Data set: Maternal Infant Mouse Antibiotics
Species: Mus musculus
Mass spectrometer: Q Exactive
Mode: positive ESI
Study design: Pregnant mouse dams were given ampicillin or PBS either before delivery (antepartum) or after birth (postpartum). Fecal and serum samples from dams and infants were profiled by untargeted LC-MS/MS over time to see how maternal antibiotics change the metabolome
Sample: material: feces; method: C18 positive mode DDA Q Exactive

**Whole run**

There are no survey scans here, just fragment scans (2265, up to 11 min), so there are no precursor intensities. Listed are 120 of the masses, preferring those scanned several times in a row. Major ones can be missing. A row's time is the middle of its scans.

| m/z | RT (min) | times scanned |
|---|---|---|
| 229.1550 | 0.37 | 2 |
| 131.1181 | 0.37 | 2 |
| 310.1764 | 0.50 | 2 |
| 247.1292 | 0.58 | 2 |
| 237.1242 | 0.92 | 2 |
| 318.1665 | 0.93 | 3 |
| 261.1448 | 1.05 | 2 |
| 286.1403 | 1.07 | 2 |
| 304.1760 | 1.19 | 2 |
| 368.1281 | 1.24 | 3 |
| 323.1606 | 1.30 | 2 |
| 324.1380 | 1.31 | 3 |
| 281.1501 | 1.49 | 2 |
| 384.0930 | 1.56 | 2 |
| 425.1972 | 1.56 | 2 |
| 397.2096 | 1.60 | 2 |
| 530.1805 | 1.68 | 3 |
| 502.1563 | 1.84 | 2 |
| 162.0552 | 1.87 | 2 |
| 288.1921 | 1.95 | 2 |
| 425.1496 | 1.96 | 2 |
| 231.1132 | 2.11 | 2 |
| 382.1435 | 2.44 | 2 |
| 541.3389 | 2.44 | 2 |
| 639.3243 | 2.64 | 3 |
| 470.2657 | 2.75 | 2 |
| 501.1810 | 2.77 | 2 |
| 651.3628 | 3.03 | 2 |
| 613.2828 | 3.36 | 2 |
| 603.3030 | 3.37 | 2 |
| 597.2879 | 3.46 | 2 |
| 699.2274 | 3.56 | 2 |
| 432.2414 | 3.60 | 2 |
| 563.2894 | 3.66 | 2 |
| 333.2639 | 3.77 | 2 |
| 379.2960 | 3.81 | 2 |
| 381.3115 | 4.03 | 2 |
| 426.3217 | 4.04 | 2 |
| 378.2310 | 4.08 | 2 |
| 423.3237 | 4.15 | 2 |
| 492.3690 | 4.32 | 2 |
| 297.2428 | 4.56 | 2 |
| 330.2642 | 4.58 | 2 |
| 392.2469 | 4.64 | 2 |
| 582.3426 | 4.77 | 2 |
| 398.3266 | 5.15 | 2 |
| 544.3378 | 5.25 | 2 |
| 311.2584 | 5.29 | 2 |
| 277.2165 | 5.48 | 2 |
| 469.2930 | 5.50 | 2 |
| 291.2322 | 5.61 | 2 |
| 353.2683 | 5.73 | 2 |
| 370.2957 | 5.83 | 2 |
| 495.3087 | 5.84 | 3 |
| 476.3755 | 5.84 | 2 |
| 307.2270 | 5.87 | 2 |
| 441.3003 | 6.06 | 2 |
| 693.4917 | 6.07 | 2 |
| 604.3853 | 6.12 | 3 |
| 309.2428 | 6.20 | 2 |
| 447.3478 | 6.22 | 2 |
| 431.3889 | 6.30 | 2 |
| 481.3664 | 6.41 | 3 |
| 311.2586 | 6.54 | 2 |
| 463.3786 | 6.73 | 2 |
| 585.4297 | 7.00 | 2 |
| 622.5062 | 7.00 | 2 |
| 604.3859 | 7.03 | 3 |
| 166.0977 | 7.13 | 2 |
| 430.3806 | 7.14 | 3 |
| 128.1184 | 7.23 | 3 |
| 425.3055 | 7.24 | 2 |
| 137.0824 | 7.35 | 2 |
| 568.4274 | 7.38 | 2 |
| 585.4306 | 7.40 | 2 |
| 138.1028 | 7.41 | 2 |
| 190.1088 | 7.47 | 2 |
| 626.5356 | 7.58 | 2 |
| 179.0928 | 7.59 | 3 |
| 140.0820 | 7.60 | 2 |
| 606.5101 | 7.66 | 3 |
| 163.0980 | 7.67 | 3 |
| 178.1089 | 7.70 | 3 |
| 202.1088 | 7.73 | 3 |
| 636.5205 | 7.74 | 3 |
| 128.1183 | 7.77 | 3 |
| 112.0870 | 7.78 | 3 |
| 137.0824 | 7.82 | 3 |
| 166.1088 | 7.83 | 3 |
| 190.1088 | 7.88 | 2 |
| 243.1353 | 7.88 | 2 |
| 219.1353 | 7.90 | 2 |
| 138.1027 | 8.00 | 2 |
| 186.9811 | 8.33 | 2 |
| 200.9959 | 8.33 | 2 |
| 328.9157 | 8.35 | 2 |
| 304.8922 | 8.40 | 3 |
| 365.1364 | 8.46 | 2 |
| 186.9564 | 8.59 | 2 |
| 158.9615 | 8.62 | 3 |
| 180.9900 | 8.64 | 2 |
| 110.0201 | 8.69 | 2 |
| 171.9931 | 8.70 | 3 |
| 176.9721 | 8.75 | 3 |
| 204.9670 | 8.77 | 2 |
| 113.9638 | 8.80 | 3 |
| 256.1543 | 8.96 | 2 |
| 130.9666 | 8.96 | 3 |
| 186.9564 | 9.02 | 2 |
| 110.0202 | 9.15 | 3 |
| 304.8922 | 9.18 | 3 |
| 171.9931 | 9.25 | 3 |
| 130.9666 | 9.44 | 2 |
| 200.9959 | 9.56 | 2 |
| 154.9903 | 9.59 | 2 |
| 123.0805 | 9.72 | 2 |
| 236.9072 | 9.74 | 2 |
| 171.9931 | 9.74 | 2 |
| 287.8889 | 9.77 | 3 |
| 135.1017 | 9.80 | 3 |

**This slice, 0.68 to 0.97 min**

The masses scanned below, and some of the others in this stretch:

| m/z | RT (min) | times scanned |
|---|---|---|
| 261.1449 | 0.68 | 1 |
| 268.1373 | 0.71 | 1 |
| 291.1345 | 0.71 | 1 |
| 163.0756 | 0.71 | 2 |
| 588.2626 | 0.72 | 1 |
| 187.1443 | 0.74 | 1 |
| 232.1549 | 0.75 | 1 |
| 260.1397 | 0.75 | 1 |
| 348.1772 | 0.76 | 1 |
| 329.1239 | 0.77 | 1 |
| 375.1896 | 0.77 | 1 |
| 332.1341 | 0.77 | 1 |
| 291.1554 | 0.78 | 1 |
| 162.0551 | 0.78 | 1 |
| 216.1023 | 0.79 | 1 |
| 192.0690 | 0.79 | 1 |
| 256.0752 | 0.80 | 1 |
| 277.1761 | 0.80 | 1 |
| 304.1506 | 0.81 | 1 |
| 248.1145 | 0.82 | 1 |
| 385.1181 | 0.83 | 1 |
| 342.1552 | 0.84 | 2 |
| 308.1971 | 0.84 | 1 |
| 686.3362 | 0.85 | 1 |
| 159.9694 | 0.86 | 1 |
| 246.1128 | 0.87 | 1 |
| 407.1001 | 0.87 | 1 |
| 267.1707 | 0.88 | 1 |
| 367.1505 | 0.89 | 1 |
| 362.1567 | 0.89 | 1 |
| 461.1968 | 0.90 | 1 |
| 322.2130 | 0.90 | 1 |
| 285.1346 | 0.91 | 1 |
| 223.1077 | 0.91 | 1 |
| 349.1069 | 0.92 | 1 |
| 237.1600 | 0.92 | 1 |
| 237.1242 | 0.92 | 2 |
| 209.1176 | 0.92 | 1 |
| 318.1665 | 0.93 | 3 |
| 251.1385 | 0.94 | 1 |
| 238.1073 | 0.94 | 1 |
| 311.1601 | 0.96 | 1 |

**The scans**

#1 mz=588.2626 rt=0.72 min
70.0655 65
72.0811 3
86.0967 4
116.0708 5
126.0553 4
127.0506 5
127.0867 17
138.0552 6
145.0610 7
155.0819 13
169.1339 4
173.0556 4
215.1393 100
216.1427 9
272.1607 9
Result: Small ions: 155.0819 C7H11N2O2+, 145.0610 C5H9N2O3+, 138.0552 C7H8NO2+, 127.0867 C6H11N2O+, 70.0655 C4H8N+. Formula: undetermined. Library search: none.

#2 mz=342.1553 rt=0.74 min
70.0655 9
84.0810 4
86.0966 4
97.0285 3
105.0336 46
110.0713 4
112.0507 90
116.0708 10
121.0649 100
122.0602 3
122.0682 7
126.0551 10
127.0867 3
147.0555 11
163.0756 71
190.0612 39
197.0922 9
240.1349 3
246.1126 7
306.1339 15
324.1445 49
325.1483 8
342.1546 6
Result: Ion C16H24NO7+, likely [M+H]+ of C16H23NO7; structure open.
Peaks:
70.0655 C4H8N+
84.0810 C5H10N+
86.0966 C5H12N+
105.0336 C7H5O+
116.0708 C5H10NO2+
121.0649 C8H9O+
126.0551 C6H8NO2+
163.0756 C10H11O2+ (C6H13NO5 lost)
246.1126 C14H16NO3+
306.1339 C16H20NO5+ (2 H2O lost)
324.1445 C16H22NO6+ (H2O lost)
342.1546 C16H24NO7+ precursor

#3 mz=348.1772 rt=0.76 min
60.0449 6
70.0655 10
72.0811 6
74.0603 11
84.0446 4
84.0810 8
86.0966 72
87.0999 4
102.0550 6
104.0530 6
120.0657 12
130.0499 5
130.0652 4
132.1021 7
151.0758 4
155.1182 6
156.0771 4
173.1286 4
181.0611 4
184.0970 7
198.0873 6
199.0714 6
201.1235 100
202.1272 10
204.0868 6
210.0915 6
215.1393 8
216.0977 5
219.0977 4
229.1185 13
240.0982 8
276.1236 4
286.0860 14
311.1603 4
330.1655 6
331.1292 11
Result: Ion C14H26N3O7+, likely [M+H]+ of C14H25N3O7; structure open.
Peaks:
60.0449 C2H6NO+
70.0655 C4H8N+
72.0811 C4H10N+
74.0603 C3H8NO+
84.0810 C5H10N+
86.0966 C5H12N+
102.0550 C4H8NO2+
120.0657 C4H10NO3+
130.0499 C5H8NO3+
132.1021 C6H14NO2+
151.0758 C9H11O2+ (C5H15N3O5 lost)
155.1182 C8H15N2O+ (C6H11NO6 lost)
181.0611 C8H9N2O3+
184.0970 C9H14NO3+ (C5H12N2O4 lost)
198.0873 C8H12N3O3+ (C6H14O4 lost)
199.0714 C8H11N2O4+ (C6H15NO3 lost)
201.1235 C9H17N2O3+ (C5H9NO4 lost)
204.0868 C8H14NO5+ (C6H12N2O2 lost)
215.1393 C10H19N2O3+ (C4H7NO4 lost)
216.0977 C8H14N3O4+ (C6H12O3 lost)
229.1185 C10H17N2O4+ (C4H9NO3 lost)
330.1655 C14H24N3O6+ (H2O lost)
Possible structures for C14H25N3O7 [M+H]+ (probability):
Asp-Leu-Thr, CC(C)CC(NC(=O)C(N)CC(=O)O)C(=O)NC(C(=O)O)C(C)O (0.19)
Asp-Ile-Thr, CCC(C)C(NC(=O)C(N)CC(=O)O)C(=O)NC(C(=O)O)C(C)O (0.13)
not listed (0.68)

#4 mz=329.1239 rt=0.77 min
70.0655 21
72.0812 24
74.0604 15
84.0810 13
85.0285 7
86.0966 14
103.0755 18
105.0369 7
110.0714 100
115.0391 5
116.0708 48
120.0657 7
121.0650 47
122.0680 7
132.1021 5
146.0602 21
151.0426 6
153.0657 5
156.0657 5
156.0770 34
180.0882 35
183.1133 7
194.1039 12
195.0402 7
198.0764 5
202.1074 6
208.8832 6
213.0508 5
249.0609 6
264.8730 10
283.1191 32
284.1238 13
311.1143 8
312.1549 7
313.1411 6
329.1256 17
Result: Ion C16H17N4O4+, likely [M+H]+ of C16H16N4O4; structure open.
Peaks:
70.0655 C4H8N+
72.0812 C4H10N+
74.0604 C3H8NO+
84.0810 C5H10N+
85.0285 C4H5O2+
103.0755 C5H11O2+
110.0714 C5H8N3+
115.0391 C5H7O3+
116.0708 C5H10NO2+
120.0657 C4H10NO3+
121.0650 C8H9O+
146.0602 C9H8NO+ (C7H9N3O3 lost)
153.0657 C7H9N2O2+ (C9H8N2O2 lost)
156.0657 C7H10NO3+ (C9H7N3O lost)
156.0770 C6H10N3O2+ (C10H7NO2 lost)
195.0402 C8H7N2O4+ (C8H10N2 lost)
198.0764 C9H12NO4+ (C7H5N3 lost)
283.1191 C15H15N4O2+ (CH2O2 lost)
311.1143 C16H15N4O3+ (H2O lost)
329.1256 C16H17N4O4+ precursor

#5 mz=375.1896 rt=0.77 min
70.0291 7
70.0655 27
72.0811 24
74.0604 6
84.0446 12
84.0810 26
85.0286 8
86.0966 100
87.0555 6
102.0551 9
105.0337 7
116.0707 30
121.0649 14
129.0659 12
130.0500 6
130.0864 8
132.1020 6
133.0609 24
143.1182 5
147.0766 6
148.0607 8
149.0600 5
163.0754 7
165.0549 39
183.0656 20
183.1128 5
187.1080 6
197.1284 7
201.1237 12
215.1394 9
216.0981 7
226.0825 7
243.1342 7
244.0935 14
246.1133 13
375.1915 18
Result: Small ions: 148.0607 C5H10NO4+, 147.0766 C5H11N2O3+, 143.1182 C7H15N2O+, 132.1020 C6H14NO2+, 130.0864 C6H12NO2+, 130.0500 C5H8NO3+, 129.0659 C5H9N2O2+, 121.0649 C8H9O+, 116.0707 C5H10NO2+, 102.0551 C4H8NO2+, 87.0555 C3H7N2O+, 86.0966 C5H12N+, 85.0286 C4H5O2+, 84.0810 C5H10N+, 84.0446 C4H6NO+, 74.0604 C3H8NO+, 72.0811 C4H10N+, 70.0655 C4H8N+, 70.0291 C3H4NO+. Formula: undetermined. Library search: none.

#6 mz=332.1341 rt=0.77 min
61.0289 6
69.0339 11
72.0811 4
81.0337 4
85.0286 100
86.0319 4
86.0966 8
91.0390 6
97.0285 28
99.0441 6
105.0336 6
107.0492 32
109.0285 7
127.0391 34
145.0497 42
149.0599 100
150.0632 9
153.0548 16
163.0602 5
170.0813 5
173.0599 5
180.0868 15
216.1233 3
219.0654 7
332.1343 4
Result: Composition C14H22NO8+; not identified further.
Peaks:
61.0289 C2H5O2+
69.0339 C4H5O+
85.0286 C4H5O2+
91.0390 C3H7O3+
97.0285 C5H5O2+
99.0441 C5H7O2+
105.0336 C7H5O+
107.0492 C7H7O+
109.0285 C6H5O2+
127.0391 C6H7O3+
145.0497 C6H9O4+ (C8H13NO4 lost)
149.0599 C9H9O2+ (C5H13NO6 lost)
153.0548 C8H9O3+ (C6H13NO5 lost)
163.0602 C6H11O5+ (C8H11NO3 lost)
170.0813 C8H12NO3+ (C6H10O5 lost)
173.0599 C11H9O2+
180.0868 C6H14NO5+ (C8H8O3 lost)
219.0654 C12H11O4+
332.1343 C14H22NO8+ precursor

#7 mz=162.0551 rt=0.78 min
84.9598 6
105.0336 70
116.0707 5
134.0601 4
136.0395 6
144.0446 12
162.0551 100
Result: Composition C9H8NO2+; not identified further.
Peaks:
105.0336 C7H5O+ (C2H3NO lost)
134.0601 C8H8NO+ (CO lost)
136.0395 C7H6NO2+ (C2H2 lost)
144.0446 C9H6NO+ (H2O lost)
162.0551 C9H8NO2+ precursor

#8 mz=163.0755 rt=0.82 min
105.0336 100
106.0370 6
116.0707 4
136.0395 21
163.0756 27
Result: Composition C10H11O2+; not identified further.
Peaks:
105.0336 C7H5O+ (C3H6O lost)
163.0756 C10H11O2+ precursor
Possible structures for C10H10O2 [M+H]+ (probability):
Benzoylacetone, CC(=O)CC(=O)c1ccccc1 (0.29)
Allyl benzoate, C=CCOC(=O)c1ccccc1 (0.10)
not listed (0.61)

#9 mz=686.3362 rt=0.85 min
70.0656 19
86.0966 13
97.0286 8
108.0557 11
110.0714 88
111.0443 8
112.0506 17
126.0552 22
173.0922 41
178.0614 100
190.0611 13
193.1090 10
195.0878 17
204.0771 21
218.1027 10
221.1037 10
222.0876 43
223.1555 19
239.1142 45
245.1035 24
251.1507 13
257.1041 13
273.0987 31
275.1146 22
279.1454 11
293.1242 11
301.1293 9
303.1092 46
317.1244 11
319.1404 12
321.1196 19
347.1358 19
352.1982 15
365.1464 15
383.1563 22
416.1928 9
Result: Small ions: 173.0922 C7H13N2O3+, 126.0552 C6H8NO2+, 112.0506 C4H6N3O+, 111.0443 C6H7O2+, 110.0714 C5H8N3+, 108.0557 C5H6N3+, 97.0286 C5H5O2+, 86.0966 C5H12N+, 70.0656 C4H8N+. Formula: undetermined. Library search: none.

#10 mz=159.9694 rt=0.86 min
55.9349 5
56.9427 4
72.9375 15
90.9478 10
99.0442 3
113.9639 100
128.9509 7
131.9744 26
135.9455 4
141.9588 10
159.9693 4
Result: Likely inorganic or metal-containing ion.

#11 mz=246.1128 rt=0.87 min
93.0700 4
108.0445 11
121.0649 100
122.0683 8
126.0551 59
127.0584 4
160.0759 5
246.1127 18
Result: Tentative composition C14H16NO3+.
Peaks:
108.0445 C6H6NO+ (C8H10O2 lost)
121.0649 C8H9O+ (C6H7NO2 lost)
126.0551 C6H8NO2+ (C8H8O lost)
160.0759 C10H10NO+ (C4H6O2 lost)
246.1127 C14H16NO3+ precursor

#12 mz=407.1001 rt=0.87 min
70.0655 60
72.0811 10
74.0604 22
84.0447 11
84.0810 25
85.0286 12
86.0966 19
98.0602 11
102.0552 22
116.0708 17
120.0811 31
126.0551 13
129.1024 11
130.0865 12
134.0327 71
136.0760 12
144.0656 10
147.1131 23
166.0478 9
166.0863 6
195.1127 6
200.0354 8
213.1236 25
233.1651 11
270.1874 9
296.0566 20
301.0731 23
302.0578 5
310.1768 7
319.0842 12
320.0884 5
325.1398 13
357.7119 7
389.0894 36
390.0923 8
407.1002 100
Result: Mass differences fit H2O to 389.0894. Small ions: 147.1131 C6H15N2O2+, 144.0656 C6H10NO3+, 136.0760 C8H10NO+, 130.0865 C6H12NO2+, 129.1024 C6H13N2O+, 126.0551 C6H8NO2+, 120.0811 C8H10N+, 116.0708 C5H10NO2+, 102.0552 C4H8NO2+, 98.0602 C5H8NO+, 86.0966 C5H12N+, 85.0286 C4H5O2+, 84.0810 C5H10N+, 84.0447 C4H6NO+, 74.0604 C3H8NO+, 72.0811 C4H10N+, 70.0655 C4H8N+. Candidate ion formulas, none certain: C19H20ClN2O6+, score 0.14. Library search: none.

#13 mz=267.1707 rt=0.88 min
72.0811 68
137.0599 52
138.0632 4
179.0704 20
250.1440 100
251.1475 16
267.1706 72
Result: [M+H]+ of C14H22N2O3, probably COc1cc(CCC(=O)NCCCCN)ccc1O. Class: Phenols.
Peaks:
72.0811 C4H10N+ (C10H13NO3 lost)
137.0599 C8H9O2+ (C6H14N2O lost)
179.0704 C10H11O3+ (C4H12N2 lost)
250.1440 C14H20NO3+ (NH3 lost)
267.1706 C14H23N2O3+ precursor
Possible structures for C14H22N2O3 [M+H]+ (probability):
COc1cc(CCC(=O)NCCCCN)ccc1O (0.76)
not listed (0.24)

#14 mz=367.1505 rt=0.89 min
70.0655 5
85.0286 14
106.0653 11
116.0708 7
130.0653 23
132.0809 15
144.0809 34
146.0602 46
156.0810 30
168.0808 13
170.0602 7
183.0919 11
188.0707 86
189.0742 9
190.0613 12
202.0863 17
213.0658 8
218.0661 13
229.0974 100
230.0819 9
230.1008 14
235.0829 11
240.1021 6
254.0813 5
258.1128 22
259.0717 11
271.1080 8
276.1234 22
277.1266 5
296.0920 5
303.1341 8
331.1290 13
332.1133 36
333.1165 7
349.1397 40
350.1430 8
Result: [M+H]+ of C17H22N2O7; best candidate, uncertain: 1-beta-D-Glucopyranosyl-L-tryptophan, NC(Cc1cn(C2OC(CO)C(O)C(O)C2O)c2ccccc12)C(=O)O.
Peaks:
70.0655 C4H8N+
85.0286 C4H5O2+
106.0653 C7H8N+
116.0708 C5H10NO2+
130.0653 C9H8N+
132.0809 C9H10N+
144.0809 C10H10N+
146.0602 C9H8NO+
156.0810 C11H10N+
168.0808 C12H10N+ (C5H13NO7 lost)
170.0602 C11H8NO+ (C6H15NO6 lost)
183.0919 C12H11N2+ (C5H12O7 lost)
188.0707 C11H10NO2+ (C6H13NO5 lost)
202.0863 C12H12NO2+ (C5H11NO5 lost)
218.0661 C8H12NO6+ (C9H11NO lost)
229.0974 C13H13N2O2+ (C4H10O5 lost)
230.0819 C13H12NO3+ (C4H11NO4 lost)
240.1021 C15H14NO2+
254.0813 C15H12NO3+
258.1128 C15H16NO3+ (C2H7NO4 lost)
271.1080 C15H15N2O3+
276.1234 C15H18NO4+ (C2H5NO3 lost)
296.0920 C17H14NO4+
303.1341 C16H19N2O4+ (CH2O2 + H2O lost)
331.1290 C17H19N2O5+ (2 H2O lost)
332.1133 C17H18NO6+ (H2O + NH3 lost)
349.1397 C17H21N2O6+ (H2O lost)
Possible structures for C17H22N2O7 [M+H]+ (probability):
1-beta-D-Glucopyranosyl-L-tryptophan, NC(Cc1cn(C2OC(CO)C(O)C(O)C2O)c2ccccc12)C(=O)O (0.68)
Tryptophan 2-C-mannoside, NC(Cc1c(C2OC(CO)C(O)C(O)C2O)[nH]c2ccccc12)C(=O)O (0.09)
not listed (0.23)

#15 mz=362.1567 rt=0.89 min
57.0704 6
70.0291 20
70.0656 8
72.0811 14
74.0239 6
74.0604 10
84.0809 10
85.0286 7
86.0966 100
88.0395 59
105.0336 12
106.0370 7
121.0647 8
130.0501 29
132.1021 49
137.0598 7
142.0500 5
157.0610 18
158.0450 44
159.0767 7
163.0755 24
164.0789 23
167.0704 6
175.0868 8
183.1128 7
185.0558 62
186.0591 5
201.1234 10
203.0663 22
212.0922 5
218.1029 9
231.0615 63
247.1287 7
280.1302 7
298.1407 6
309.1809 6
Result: Ion C14H24N3O8+, likely [M+H]+ of C14H23N3O8; structure open.
Peaks:
57.0704 C4H9+
70.0291 C3H4NO+
70.0656 C4H8N+
72.0811 C4H10N+
74.0239 C2H4NO2+
74.0604 C3H8NO+
84.0809 C5H10N+
85.0286 C4H5O2+
86.0966 C5H12N+
88.0395 C3H6NO2+
105.0336 C7H5O+
121.0647 C8H9O+
130.0501 C5H8NO3+
132.1021 C6H14NO2+
137.0598 C8H9O2+
142.0500 C6H8NO3+
157.0610 C6H9N2O3+
158.0450 C6H8NO4+
159.0767 C6H11N2O3+
163.0755 C10H11O2+ (C4H13N3O6 lost)
167.0704 C9H11O3+ (C5H13N3O5 lost)
175.0868 C10H11N2O+
183.1128 C9H15N2O2+ (C5H9NO6 lost)
185.0558 C7H9N2O4+ (C7H15NO4 lost)
201.1234 C9H17N2O3+ (C5H7NO5 lost)
203.0663 C7H11N2O5+ (C7H13NO3 lost)
212.0922 C10H14NO4+ (C4H10N2O4 lost)
218.1029 C9H16NO5+ (C5H8N2O3 lost)
231.0615 C8H11N2O6+ (C6H13NO2 lost)
247.1287 C10H19N2O5+ (C4H5NO3 lost)
280.1302 C13H18N3O4+
298.1407 C13H20N3O5+ (CH2O2 + H2O lost)
Possible structures for C14H23N3O8 [M+H]+ (probability):
Asp-Asp-Ile, CCC(C)C(NC(=O)C(CC(=O)O)NC(=O)C(N)CC(=O)O)C(=O)O (0.12)
Asp-Asp-Leu, CC(C)CC(NC(=O)C(CC(=O)O)NC(=O)C(N)CC(=O)O)C(=O)O (0.11)
not listed (0.77)

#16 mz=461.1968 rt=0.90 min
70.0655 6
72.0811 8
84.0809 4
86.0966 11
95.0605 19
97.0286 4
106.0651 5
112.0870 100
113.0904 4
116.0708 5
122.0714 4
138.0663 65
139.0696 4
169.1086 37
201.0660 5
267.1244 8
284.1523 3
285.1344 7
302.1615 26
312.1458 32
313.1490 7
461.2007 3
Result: Small ions: 169.1086 C7H13N4O+, 138.0663 C6H8N3O+, 112.0870 C5H10N3+, 106.0651 C7H8N+, 95.0605 C5H7N2+, 86.0966 C5H12N+, 72.0811 C4H10N+, 70.0655 C4H8N+. Candidate ion formulas, none certain: C21H29N6O4S+, score 0.38. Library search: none.

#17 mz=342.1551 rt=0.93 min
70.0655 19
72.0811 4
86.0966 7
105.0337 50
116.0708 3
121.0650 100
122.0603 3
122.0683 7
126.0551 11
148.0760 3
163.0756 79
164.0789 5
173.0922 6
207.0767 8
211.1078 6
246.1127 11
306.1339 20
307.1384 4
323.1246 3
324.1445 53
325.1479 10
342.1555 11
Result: Ion C16H24NO7+, likely [M+H]+ of C16H23NO7; structure open.
Peaks:
70.0655 C4H8N+
86.0966 C5H12N+
105.0337 C7H5O+
121.0650 C8H9O+
126.0551 C6H8NO2+
163.0756 C10H11O2+ (C6H13NO5 lost)
246.1127 C14H16NO3+
306.1339 C16H20NO5+ (2 H2O lost)
324.1445 C16H22NO6+ (H2O lost)
342.1555 C16H24NO7+ precursor

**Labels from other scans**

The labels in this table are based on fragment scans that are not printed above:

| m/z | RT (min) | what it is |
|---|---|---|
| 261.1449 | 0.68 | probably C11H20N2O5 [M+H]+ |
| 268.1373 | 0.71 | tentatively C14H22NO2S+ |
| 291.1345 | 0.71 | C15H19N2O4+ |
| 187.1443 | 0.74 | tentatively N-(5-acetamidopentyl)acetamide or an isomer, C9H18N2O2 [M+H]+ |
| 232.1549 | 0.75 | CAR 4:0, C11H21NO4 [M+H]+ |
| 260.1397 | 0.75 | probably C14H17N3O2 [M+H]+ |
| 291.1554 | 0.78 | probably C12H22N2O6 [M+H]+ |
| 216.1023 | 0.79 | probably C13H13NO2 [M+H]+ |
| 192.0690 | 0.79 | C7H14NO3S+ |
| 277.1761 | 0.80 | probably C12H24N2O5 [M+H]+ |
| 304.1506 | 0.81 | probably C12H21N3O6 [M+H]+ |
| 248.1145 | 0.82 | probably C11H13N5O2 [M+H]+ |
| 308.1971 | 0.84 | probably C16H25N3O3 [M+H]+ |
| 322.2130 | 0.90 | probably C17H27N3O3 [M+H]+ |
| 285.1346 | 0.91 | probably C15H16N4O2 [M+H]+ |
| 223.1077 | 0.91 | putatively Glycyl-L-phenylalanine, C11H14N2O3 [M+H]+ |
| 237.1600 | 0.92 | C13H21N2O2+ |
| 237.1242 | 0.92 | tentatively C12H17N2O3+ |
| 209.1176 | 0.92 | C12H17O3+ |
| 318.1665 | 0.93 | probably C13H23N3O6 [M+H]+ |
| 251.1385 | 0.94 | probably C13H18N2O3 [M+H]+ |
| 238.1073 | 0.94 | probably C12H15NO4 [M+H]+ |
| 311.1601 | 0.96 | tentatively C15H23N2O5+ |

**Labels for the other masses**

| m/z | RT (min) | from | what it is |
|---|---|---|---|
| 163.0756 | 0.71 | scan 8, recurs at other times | C10H11O2+ (perhaps background, or a peak's tail) |
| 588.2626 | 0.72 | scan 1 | unknown |
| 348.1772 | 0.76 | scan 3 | probably C14H25N3O7 [M+H]+ |
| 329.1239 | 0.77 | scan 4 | probably C16H16N4O4 [M+H]+ |
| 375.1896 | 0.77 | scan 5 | unknown |
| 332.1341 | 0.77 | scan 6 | C14H22NO8+ |
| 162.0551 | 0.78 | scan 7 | C9H8NO2+ |
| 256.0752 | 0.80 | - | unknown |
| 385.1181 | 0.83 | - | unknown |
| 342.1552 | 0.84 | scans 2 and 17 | probably C16H23NO7 [M+H]+ |
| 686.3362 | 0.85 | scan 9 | unknown |
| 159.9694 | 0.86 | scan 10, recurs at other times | probably an inorganic or metal-containing ion (perhaps background, or a peak's tail) |
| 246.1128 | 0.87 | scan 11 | tentatively C14H16NO3+ |
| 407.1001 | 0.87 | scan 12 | unknown |
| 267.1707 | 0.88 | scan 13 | likely COc1cc(CCC(=O)NCCCCN)ccc1O, C14H22N2O3 [M+H]+ |
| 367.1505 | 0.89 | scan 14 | tentatively 1-beta-D-Glucopyranosyl-L-tryptophan, C17H22N2O7 [M+H]+ |
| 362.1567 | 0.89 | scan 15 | probably C14H23N3O8 [M+H]+ |
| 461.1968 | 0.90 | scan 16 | unknown |
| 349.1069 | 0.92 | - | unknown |